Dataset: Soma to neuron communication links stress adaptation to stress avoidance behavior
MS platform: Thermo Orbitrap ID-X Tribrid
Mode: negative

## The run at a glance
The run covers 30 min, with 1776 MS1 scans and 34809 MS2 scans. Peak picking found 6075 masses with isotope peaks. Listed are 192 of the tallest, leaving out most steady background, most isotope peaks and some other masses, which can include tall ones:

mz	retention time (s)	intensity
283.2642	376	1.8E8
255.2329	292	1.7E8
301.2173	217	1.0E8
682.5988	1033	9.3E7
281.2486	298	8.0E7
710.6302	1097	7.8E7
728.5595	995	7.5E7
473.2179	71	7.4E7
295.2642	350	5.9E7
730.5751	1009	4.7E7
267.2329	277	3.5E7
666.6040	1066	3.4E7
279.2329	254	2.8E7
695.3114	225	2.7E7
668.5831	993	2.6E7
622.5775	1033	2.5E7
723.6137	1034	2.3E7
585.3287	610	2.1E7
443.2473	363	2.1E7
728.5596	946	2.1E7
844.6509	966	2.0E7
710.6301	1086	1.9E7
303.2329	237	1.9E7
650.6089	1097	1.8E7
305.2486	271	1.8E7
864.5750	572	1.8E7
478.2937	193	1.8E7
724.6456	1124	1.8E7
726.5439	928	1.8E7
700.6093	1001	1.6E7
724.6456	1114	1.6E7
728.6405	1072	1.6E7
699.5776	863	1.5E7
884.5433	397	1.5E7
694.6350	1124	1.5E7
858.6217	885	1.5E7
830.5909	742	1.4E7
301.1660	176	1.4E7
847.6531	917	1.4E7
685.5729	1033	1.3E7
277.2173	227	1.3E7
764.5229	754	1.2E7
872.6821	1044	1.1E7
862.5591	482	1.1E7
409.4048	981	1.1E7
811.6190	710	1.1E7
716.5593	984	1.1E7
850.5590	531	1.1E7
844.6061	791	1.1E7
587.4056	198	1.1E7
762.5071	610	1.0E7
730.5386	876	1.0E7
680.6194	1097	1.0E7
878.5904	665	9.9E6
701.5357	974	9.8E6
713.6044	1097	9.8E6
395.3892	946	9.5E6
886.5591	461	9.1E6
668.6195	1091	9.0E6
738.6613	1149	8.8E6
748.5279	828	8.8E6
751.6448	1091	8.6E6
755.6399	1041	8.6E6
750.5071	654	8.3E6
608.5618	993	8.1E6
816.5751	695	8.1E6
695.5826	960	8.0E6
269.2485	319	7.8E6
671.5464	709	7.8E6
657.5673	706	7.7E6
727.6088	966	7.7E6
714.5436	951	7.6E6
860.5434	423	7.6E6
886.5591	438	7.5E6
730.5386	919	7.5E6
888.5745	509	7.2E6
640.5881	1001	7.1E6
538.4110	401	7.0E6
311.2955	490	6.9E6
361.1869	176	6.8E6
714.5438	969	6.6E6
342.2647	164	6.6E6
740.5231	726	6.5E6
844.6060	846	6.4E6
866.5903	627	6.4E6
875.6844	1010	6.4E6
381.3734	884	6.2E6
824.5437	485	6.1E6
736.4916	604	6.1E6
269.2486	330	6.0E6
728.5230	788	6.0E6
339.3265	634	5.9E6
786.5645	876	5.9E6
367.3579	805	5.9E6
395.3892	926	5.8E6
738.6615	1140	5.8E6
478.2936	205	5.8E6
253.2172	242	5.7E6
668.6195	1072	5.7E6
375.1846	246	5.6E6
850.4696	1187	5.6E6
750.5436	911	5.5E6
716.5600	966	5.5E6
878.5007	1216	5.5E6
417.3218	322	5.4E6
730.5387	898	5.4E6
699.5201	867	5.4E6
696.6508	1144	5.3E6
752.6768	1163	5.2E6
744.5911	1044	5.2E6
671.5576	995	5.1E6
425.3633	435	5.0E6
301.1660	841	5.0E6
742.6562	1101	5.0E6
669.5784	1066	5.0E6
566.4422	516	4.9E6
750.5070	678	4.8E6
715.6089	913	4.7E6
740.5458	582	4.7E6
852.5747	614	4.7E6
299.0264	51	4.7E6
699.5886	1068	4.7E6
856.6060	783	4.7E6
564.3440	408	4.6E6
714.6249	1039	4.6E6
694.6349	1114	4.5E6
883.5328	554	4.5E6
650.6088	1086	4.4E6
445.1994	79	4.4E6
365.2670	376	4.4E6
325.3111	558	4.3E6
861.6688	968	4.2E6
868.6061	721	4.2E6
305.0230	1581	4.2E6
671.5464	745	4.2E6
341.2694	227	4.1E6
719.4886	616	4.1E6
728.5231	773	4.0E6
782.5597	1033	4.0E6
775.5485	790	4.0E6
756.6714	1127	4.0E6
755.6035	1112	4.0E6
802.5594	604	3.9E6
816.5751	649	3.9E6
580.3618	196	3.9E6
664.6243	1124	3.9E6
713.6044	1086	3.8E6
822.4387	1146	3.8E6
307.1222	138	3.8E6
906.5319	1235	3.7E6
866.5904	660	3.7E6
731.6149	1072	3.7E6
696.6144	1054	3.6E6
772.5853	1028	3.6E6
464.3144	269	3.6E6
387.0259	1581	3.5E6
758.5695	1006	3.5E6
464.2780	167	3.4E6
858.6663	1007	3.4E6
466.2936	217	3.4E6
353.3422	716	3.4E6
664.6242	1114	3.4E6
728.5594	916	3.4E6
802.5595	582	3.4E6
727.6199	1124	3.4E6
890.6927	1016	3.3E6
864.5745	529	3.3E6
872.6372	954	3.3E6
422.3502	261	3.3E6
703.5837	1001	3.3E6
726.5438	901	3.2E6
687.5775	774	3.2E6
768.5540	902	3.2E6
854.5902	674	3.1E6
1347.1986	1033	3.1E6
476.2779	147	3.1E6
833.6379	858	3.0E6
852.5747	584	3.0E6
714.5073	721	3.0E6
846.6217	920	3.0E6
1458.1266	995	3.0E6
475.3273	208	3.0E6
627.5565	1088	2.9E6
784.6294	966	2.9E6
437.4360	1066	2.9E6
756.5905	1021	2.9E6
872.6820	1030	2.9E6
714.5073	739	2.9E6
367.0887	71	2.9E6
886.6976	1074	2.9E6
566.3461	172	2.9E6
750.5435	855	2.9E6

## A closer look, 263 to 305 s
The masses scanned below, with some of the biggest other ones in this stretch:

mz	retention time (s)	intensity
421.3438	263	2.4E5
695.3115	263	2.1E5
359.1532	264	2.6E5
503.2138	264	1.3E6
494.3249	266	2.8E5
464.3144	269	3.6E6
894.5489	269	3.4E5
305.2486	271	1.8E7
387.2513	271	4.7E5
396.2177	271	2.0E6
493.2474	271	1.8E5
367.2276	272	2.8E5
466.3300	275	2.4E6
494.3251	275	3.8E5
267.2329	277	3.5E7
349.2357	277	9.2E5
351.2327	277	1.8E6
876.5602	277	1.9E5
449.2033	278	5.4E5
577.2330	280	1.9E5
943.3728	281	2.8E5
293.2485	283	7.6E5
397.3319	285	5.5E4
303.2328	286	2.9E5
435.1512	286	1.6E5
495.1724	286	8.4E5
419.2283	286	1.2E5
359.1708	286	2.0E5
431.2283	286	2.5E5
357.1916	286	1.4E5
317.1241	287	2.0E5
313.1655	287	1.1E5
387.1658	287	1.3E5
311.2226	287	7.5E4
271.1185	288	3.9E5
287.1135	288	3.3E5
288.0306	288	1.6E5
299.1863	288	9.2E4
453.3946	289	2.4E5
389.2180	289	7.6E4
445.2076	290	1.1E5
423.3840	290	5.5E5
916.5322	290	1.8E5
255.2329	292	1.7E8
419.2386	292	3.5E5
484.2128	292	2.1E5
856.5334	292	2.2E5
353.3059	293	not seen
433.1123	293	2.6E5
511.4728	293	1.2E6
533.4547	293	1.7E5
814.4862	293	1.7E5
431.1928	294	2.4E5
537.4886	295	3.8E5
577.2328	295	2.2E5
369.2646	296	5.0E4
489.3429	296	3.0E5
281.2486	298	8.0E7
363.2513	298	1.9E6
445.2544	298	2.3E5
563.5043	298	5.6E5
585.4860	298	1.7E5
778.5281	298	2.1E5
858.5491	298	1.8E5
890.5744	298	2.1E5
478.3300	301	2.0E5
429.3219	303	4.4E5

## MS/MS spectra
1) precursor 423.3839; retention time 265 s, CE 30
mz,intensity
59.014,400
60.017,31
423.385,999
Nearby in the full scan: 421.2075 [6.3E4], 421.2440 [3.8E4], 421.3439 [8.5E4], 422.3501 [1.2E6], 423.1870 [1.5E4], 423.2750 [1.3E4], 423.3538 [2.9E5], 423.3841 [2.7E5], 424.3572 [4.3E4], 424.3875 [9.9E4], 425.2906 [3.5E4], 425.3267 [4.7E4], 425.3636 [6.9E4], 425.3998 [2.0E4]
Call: A weak lead: FA 27:1;O, C27H52O3, [M-H]-. (p = 0.65) The spectrum may be mixed.
Peak assignments:
m/z 59.014 C2H3O2-
m/z 423.385 C27H51O3- precursor

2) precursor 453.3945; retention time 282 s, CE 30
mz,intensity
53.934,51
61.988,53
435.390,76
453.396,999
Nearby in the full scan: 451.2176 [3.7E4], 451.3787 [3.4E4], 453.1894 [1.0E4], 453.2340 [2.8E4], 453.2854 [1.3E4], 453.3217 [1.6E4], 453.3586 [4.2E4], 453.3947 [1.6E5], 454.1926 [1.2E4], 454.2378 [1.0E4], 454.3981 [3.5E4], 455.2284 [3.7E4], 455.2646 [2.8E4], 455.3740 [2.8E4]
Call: Composition C28H53O4-; not identified further. This scan alone may not settle the call.

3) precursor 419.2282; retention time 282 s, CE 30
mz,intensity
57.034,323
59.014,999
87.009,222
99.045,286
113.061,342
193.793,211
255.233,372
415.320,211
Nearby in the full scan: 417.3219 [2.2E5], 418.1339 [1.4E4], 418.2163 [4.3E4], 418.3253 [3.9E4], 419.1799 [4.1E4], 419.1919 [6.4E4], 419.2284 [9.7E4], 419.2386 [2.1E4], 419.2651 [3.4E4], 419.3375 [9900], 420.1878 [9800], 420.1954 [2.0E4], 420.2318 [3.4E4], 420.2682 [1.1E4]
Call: Best ion formula, uncertain: C20H35O9-. (p = 0.62) The spectrum may be mixed.
Peak assignments:
m/z 57.034 C3H5O-
m/z 59.014 C2H3O2-
m/z 87.009 C3H3O3-
m/z 99.045 C5H7O2-
m/z 113.061 C6H9O2-
m/z 255.233 C16H31O2-

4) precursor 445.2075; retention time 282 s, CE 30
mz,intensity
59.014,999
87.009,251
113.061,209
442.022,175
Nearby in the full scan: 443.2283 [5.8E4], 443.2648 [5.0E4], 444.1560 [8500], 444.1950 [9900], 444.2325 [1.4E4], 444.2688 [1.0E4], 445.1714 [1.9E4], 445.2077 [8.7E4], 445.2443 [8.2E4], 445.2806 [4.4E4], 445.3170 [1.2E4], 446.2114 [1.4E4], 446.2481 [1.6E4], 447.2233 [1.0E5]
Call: Best ion formula, uncertain: C21H33O10-. (p = 0.57) The spectrum may be mixed.
Peak assignments:
m/z 59.014 C2H3O2-
m/z 87.009 C3H3O3-
m/z 113.061 C6H9O2-

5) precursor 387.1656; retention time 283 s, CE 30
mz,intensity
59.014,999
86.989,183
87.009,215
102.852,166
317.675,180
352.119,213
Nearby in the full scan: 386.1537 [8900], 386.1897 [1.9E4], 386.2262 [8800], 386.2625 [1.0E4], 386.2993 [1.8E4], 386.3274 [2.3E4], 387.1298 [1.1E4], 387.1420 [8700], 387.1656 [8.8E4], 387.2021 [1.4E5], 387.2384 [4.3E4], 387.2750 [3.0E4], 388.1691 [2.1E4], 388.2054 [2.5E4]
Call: Best ion formula, uncertain: C18H27O9-. (p = 0.65) The spectrum may be mixed.
Peak assignments:
m/z 59.014 C2H3O2-
m/z 87.009 C3H3O3-

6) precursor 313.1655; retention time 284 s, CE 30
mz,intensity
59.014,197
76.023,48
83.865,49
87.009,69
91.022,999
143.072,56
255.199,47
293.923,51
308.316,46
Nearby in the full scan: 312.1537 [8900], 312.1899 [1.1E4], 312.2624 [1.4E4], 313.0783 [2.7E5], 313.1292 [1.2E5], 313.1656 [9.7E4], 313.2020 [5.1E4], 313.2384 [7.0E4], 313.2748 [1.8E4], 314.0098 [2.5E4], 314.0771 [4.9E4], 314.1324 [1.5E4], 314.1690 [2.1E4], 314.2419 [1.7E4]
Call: Composition C16H25O6-; not identified further. This scan alone may not settle the call. Some main peaks are unassigned, so the spectrum may be mixed. The spectrum may be mixed.

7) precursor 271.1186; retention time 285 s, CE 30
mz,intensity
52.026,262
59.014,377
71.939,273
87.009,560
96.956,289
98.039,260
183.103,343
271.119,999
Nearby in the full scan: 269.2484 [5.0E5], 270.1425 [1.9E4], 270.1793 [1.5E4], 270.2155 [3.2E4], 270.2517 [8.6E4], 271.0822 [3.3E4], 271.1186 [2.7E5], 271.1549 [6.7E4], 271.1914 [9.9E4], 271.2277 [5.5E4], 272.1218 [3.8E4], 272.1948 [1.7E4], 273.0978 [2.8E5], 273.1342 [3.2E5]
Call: Composition C13H19O6-; not identified further. This scan alone may not settle the call. (p = 0.90).
Peak assignments:
m/z 59.014 C2H3O2-
m/z 87.009 C3H3O3-
m/z 183.103 C10H15O3-
m/z 271.119 C13H19O6- precursor

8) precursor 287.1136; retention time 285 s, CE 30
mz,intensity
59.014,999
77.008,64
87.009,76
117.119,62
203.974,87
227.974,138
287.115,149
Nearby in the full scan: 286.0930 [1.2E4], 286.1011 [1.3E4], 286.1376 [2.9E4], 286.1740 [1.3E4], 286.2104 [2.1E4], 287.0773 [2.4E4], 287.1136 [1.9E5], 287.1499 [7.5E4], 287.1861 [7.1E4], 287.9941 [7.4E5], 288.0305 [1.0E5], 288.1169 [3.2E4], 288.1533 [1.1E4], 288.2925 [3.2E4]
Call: Best ion formula, uncertain: C13H19O7-. (p = 0.56).
Peak assignments:
m/z 59.014 C2H3O2-
m/z 87.009 C3H3O3-
m/z 287.115 C13H19O7- precursor

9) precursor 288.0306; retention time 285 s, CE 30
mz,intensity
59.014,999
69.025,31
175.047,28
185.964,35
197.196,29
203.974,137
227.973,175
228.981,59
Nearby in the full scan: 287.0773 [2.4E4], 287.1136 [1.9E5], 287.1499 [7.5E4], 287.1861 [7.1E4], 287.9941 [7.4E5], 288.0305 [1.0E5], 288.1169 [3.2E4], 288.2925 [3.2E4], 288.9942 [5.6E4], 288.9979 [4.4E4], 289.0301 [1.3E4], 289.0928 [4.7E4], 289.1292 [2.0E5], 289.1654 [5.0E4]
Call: Tentative formulas, best first: C11H12Cl2N3O2-, score 0.23. The spectrum may be mixed.

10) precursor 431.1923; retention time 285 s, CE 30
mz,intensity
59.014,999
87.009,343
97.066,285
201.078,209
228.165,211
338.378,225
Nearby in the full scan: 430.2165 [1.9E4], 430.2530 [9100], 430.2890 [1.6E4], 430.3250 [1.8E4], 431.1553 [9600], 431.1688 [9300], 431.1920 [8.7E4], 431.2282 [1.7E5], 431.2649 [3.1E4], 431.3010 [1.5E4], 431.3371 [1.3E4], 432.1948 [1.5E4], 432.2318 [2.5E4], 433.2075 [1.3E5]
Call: Best ion formula, uncertain: C20H31O10-. (p = 0.83) The spectrum may be mixed.
Peak assignments:
m/z 59.014 C2H3O2-
m/z 87.009 C3H3O3-
m/z 97.066 C6H9O-
m/z 201.078 C9H13O5-

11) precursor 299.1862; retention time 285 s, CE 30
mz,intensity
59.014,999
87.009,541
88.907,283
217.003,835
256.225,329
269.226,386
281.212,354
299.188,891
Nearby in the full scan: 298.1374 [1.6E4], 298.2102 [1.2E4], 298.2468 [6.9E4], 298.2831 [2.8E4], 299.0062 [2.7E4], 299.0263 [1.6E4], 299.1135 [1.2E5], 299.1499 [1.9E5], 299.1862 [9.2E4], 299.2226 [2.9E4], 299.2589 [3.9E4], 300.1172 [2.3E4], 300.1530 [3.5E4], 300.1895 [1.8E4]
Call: Best ion formula, uncertain: C16H27O5-. This scan alone may not settle the call. The spectrum may be mixed.

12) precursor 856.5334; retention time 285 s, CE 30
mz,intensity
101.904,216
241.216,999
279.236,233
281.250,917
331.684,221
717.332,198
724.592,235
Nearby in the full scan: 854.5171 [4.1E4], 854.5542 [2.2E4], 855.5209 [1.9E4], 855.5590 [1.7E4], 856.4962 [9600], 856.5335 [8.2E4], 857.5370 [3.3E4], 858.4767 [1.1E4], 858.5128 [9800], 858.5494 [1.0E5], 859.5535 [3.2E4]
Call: Best ion formula, uncertain: C45H79NO12P-.

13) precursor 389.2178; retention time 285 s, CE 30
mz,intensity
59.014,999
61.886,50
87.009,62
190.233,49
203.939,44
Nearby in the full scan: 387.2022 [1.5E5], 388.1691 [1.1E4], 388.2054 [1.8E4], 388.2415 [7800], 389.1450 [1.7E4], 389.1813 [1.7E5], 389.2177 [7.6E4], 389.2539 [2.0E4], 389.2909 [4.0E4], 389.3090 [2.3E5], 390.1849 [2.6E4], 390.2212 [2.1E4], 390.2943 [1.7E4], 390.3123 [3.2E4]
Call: Best ion formula, uncertain: C19H33O8-. (p = 0.84) The spectrum may be mixed.
Peak assignments:
m/z 59.014 C2H3O2-
m/z 87.009 C3H3O3-

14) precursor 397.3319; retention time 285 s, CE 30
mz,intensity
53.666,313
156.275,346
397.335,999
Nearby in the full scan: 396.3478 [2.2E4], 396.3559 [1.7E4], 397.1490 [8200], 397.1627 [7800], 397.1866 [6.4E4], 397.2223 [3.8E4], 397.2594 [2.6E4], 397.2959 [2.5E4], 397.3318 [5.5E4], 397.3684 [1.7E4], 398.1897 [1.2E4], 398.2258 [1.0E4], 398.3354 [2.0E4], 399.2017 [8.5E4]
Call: Best ion formula, uncertain: C24H45O4-. This scan alone may not settle the call. The spectrum may be mixed.

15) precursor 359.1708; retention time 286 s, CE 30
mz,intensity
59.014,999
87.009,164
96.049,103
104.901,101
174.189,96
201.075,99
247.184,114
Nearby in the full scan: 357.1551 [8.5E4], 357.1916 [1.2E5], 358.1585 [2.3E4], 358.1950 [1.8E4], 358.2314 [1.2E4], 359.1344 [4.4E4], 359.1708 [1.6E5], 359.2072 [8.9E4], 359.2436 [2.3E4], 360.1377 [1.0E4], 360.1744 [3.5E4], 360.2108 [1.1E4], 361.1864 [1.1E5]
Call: Best ion formula, uncertain: C17H27O8-. (p = 0.65) The spectrum may be mixed.
Peak assignments:
m/z 59.014 C2H3O2-
m/z 87.009 C3H3O3-

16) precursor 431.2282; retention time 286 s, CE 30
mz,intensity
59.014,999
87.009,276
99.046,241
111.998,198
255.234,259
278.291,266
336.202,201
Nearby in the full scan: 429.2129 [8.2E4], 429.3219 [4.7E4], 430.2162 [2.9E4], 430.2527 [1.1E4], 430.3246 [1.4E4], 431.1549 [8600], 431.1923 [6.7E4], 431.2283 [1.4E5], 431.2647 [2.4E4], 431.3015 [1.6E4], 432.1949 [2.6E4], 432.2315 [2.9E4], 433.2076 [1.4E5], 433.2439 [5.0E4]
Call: Best ion formula, uncertain: C21H35O9-. This scan alone may not settle the call. (p = 0.88).
Peak assignments:
m/z 59.014 C2H3O2-
m/z 87.009 C3H3O3-
m/z 99.046 C5H7O2-
m/z 255.234 C16H31O2-

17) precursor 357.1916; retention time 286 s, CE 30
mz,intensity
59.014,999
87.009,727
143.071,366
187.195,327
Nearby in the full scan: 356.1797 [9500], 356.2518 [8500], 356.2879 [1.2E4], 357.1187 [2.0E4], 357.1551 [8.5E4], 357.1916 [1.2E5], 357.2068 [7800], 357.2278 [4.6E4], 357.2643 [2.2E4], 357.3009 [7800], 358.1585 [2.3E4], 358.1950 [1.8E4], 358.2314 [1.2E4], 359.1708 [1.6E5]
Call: Best ion formula, uncertain: C18H29O7-. (p = 0.83) The spectrum may be mixed.
Peak assignments:
m/z 59.014 C2H3O2-
m/z 87.009 C3H3O3-
m/z 143.071 C7H11O3-

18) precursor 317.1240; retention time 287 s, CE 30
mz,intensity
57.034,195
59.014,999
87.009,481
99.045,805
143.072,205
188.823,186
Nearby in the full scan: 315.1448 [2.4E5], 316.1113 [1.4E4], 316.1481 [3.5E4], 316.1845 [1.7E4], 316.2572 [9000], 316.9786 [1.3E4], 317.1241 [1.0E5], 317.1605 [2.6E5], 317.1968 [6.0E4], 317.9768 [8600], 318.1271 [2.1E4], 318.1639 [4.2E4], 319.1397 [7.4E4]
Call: Best ion formula, uncertain: C14H21O8-. (p = 0.57) The spectrum may be mixed.
Peak assignments:
m/z 57.034 C3H5O-
m/z 59.014 C2H3O2-
m/z 87.009 C3H3O3-
m/z 99.045 C5H7O2-
m/z 143.072 C7H11O3-

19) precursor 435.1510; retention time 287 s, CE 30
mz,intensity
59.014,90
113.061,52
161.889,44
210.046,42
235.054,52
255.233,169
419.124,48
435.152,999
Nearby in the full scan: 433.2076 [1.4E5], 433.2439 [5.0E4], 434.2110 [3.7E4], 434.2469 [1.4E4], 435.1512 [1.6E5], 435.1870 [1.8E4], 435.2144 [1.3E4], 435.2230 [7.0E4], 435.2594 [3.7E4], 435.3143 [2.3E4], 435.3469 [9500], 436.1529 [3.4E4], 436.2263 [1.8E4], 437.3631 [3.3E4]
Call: Unknown. The spectrum may be mixed.

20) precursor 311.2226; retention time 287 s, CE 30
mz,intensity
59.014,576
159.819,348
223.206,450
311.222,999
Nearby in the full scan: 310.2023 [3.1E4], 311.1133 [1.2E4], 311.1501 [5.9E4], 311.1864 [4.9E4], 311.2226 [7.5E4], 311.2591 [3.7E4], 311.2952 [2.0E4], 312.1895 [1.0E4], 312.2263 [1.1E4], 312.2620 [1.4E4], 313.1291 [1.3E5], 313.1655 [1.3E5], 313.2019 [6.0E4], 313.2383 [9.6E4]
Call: Composition C18H31O4-; not identified further. (p = 0.95).
Peak assignments:
m/z 59.014 C2H3O2-
m/z 223.206 C15H27O-
m/z 311.222 C18H31O4- precursor

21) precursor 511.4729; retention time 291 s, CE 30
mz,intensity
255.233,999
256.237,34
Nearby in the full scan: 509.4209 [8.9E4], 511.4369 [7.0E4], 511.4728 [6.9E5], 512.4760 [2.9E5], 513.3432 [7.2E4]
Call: Composition C32H63O4-; not identified further. (p = 0.99).
Peak assignments:
m/z 255.233 C16H31O2-

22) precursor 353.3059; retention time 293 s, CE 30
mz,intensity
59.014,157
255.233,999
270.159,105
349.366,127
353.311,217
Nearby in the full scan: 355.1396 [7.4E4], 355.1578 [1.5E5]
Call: C22H41O3-; most likely C22H42O3 as [M-H]-. No structure assigned. (p = 0.90).
Peak assignments:
m/z 59.014 C2H3O2-
m/z 255.233 C16H31O2-

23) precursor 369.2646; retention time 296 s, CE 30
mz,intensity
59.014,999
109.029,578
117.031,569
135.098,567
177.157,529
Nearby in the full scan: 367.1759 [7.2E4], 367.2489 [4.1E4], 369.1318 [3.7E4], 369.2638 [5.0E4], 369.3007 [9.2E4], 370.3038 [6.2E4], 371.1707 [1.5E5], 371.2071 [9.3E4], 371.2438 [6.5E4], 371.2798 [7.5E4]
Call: Best ion formula, uncertain: C21H37O5-. The spectrum may be mixed.

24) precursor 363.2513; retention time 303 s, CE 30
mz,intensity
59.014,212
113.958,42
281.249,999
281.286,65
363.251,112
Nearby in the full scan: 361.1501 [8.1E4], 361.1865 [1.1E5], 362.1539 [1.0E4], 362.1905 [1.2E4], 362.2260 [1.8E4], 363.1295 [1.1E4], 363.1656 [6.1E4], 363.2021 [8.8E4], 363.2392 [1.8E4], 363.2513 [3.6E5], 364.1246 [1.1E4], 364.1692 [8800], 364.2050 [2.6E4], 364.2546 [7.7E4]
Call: Composition C20H36NaO4-; not identified further. Another ion of the same compound would help confirm this. (p = 0.93).
Peak assignments:
m/z 59.014 C2H3O2-
m/z 281.249 C18H33O2-
m/z 363.251 C20H36NaO4- precursor

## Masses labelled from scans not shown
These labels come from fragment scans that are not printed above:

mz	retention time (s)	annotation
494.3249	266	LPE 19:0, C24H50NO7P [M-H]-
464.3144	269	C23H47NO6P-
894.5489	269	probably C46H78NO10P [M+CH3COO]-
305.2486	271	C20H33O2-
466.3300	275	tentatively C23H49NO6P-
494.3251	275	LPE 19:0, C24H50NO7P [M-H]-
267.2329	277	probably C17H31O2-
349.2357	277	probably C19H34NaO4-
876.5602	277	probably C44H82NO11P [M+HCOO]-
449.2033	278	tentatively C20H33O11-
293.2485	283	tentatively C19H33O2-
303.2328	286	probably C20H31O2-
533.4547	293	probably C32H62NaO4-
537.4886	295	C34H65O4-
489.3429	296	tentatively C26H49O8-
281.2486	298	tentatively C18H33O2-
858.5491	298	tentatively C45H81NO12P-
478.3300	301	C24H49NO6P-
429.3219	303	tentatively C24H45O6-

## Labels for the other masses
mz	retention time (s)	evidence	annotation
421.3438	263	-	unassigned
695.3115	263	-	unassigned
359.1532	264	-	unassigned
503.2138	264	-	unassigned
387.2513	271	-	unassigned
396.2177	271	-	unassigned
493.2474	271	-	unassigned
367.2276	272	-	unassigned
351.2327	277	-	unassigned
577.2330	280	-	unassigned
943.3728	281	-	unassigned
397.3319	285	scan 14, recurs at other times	tentatively C24H45O4- (the spectrum may be mixed) (perhaps background, or a peak's tail)
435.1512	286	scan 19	unassigned
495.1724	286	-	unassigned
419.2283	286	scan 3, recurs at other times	tentatively C20H35O9- (the spectrum may be mixed) (perhaps background, or a peak's tail)
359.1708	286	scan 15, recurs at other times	tentatively C17H27O8- (the spectrum may be mixed) (perhaps background, or a peak's tail)
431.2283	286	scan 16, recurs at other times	tentatively C21H35O9- (perhaps background, or a peak's tail)
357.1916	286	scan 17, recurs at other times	tentatively C18H29O7- (the spectrum may be mixed) (perhaps background, or a peak's tail)
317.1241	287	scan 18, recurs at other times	tentatively C14H21O8- (the spectrum may be mixed) (perhaps background, or a peak's tail)
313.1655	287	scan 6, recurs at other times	probably C16H25O6- (the spectrum may be mixed) (perhaps background, or a peak's tail)
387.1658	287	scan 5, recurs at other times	tentatively C18H27O9- (the spectrum may be mixed) (perhaps background, or a peak's tail)
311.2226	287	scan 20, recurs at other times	C18H31O4- (perhaps background, or a peak's tail)
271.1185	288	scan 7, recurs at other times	probably C13H19O6- (perhaps background, or a peak's tail)
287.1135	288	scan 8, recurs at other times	tentatively C13H19O7- (perhaps background, or a peak's tail)
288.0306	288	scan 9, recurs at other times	unassigned (perhaps background, or a peak's tail)
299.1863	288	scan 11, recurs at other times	tentatively C16H27O5- (the spectrum may be mixed) (perhaps background, or a peak's tail)
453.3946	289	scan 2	probably C28H53O4-
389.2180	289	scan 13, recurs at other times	tentatively C19H33O8- (the spectrum may be mixed) (perhaps background, or a peak's tail)
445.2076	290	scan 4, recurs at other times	tentatively C21H33O10- (the spectrum may be mixed) (perhaps background, or a peak's tail)
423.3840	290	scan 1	tentatively FA 27:1;O, C27H52O3 [M-H]- (the spectrum may be mixed)
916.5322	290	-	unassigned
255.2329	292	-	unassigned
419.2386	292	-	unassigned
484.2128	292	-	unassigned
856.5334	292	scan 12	tentatively C45H79NO12P-
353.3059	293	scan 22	probably C22H42O3 [M-H]- (not in the survey scan, so doubtful)
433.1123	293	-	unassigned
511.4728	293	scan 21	C32H63O4-
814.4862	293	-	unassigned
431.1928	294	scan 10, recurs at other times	tentatively C20H31O10- (the spectrum may be mixed) (perhaps background, or a peak's tail)
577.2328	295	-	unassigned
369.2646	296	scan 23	tentatively C21H37O5- (the spectrum may be mixed)
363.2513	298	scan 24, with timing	probably [M-H+CH3COONa]- of the molecule that gives 281.2486 (tentatively C18H34O2)
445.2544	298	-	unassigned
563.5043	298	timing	probably [2M-H]- of the molecule that gives 281.2486 (tentatively C18H34O2)
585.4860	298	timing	probably [2M+Na-2H]- of the molecule that gives 281.2486 (tentatively C18H34O2)
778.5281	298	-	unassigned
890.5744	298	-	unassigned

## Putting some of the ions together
- At 298 s, 4 masses probably come from one molecule, C18H34O2: 281.2486 [M-H]-, 363.2513 [M-H+CH3COONa]-, 563.5043 [2M-H]- and 585.4860 [2M+Na-2H]-.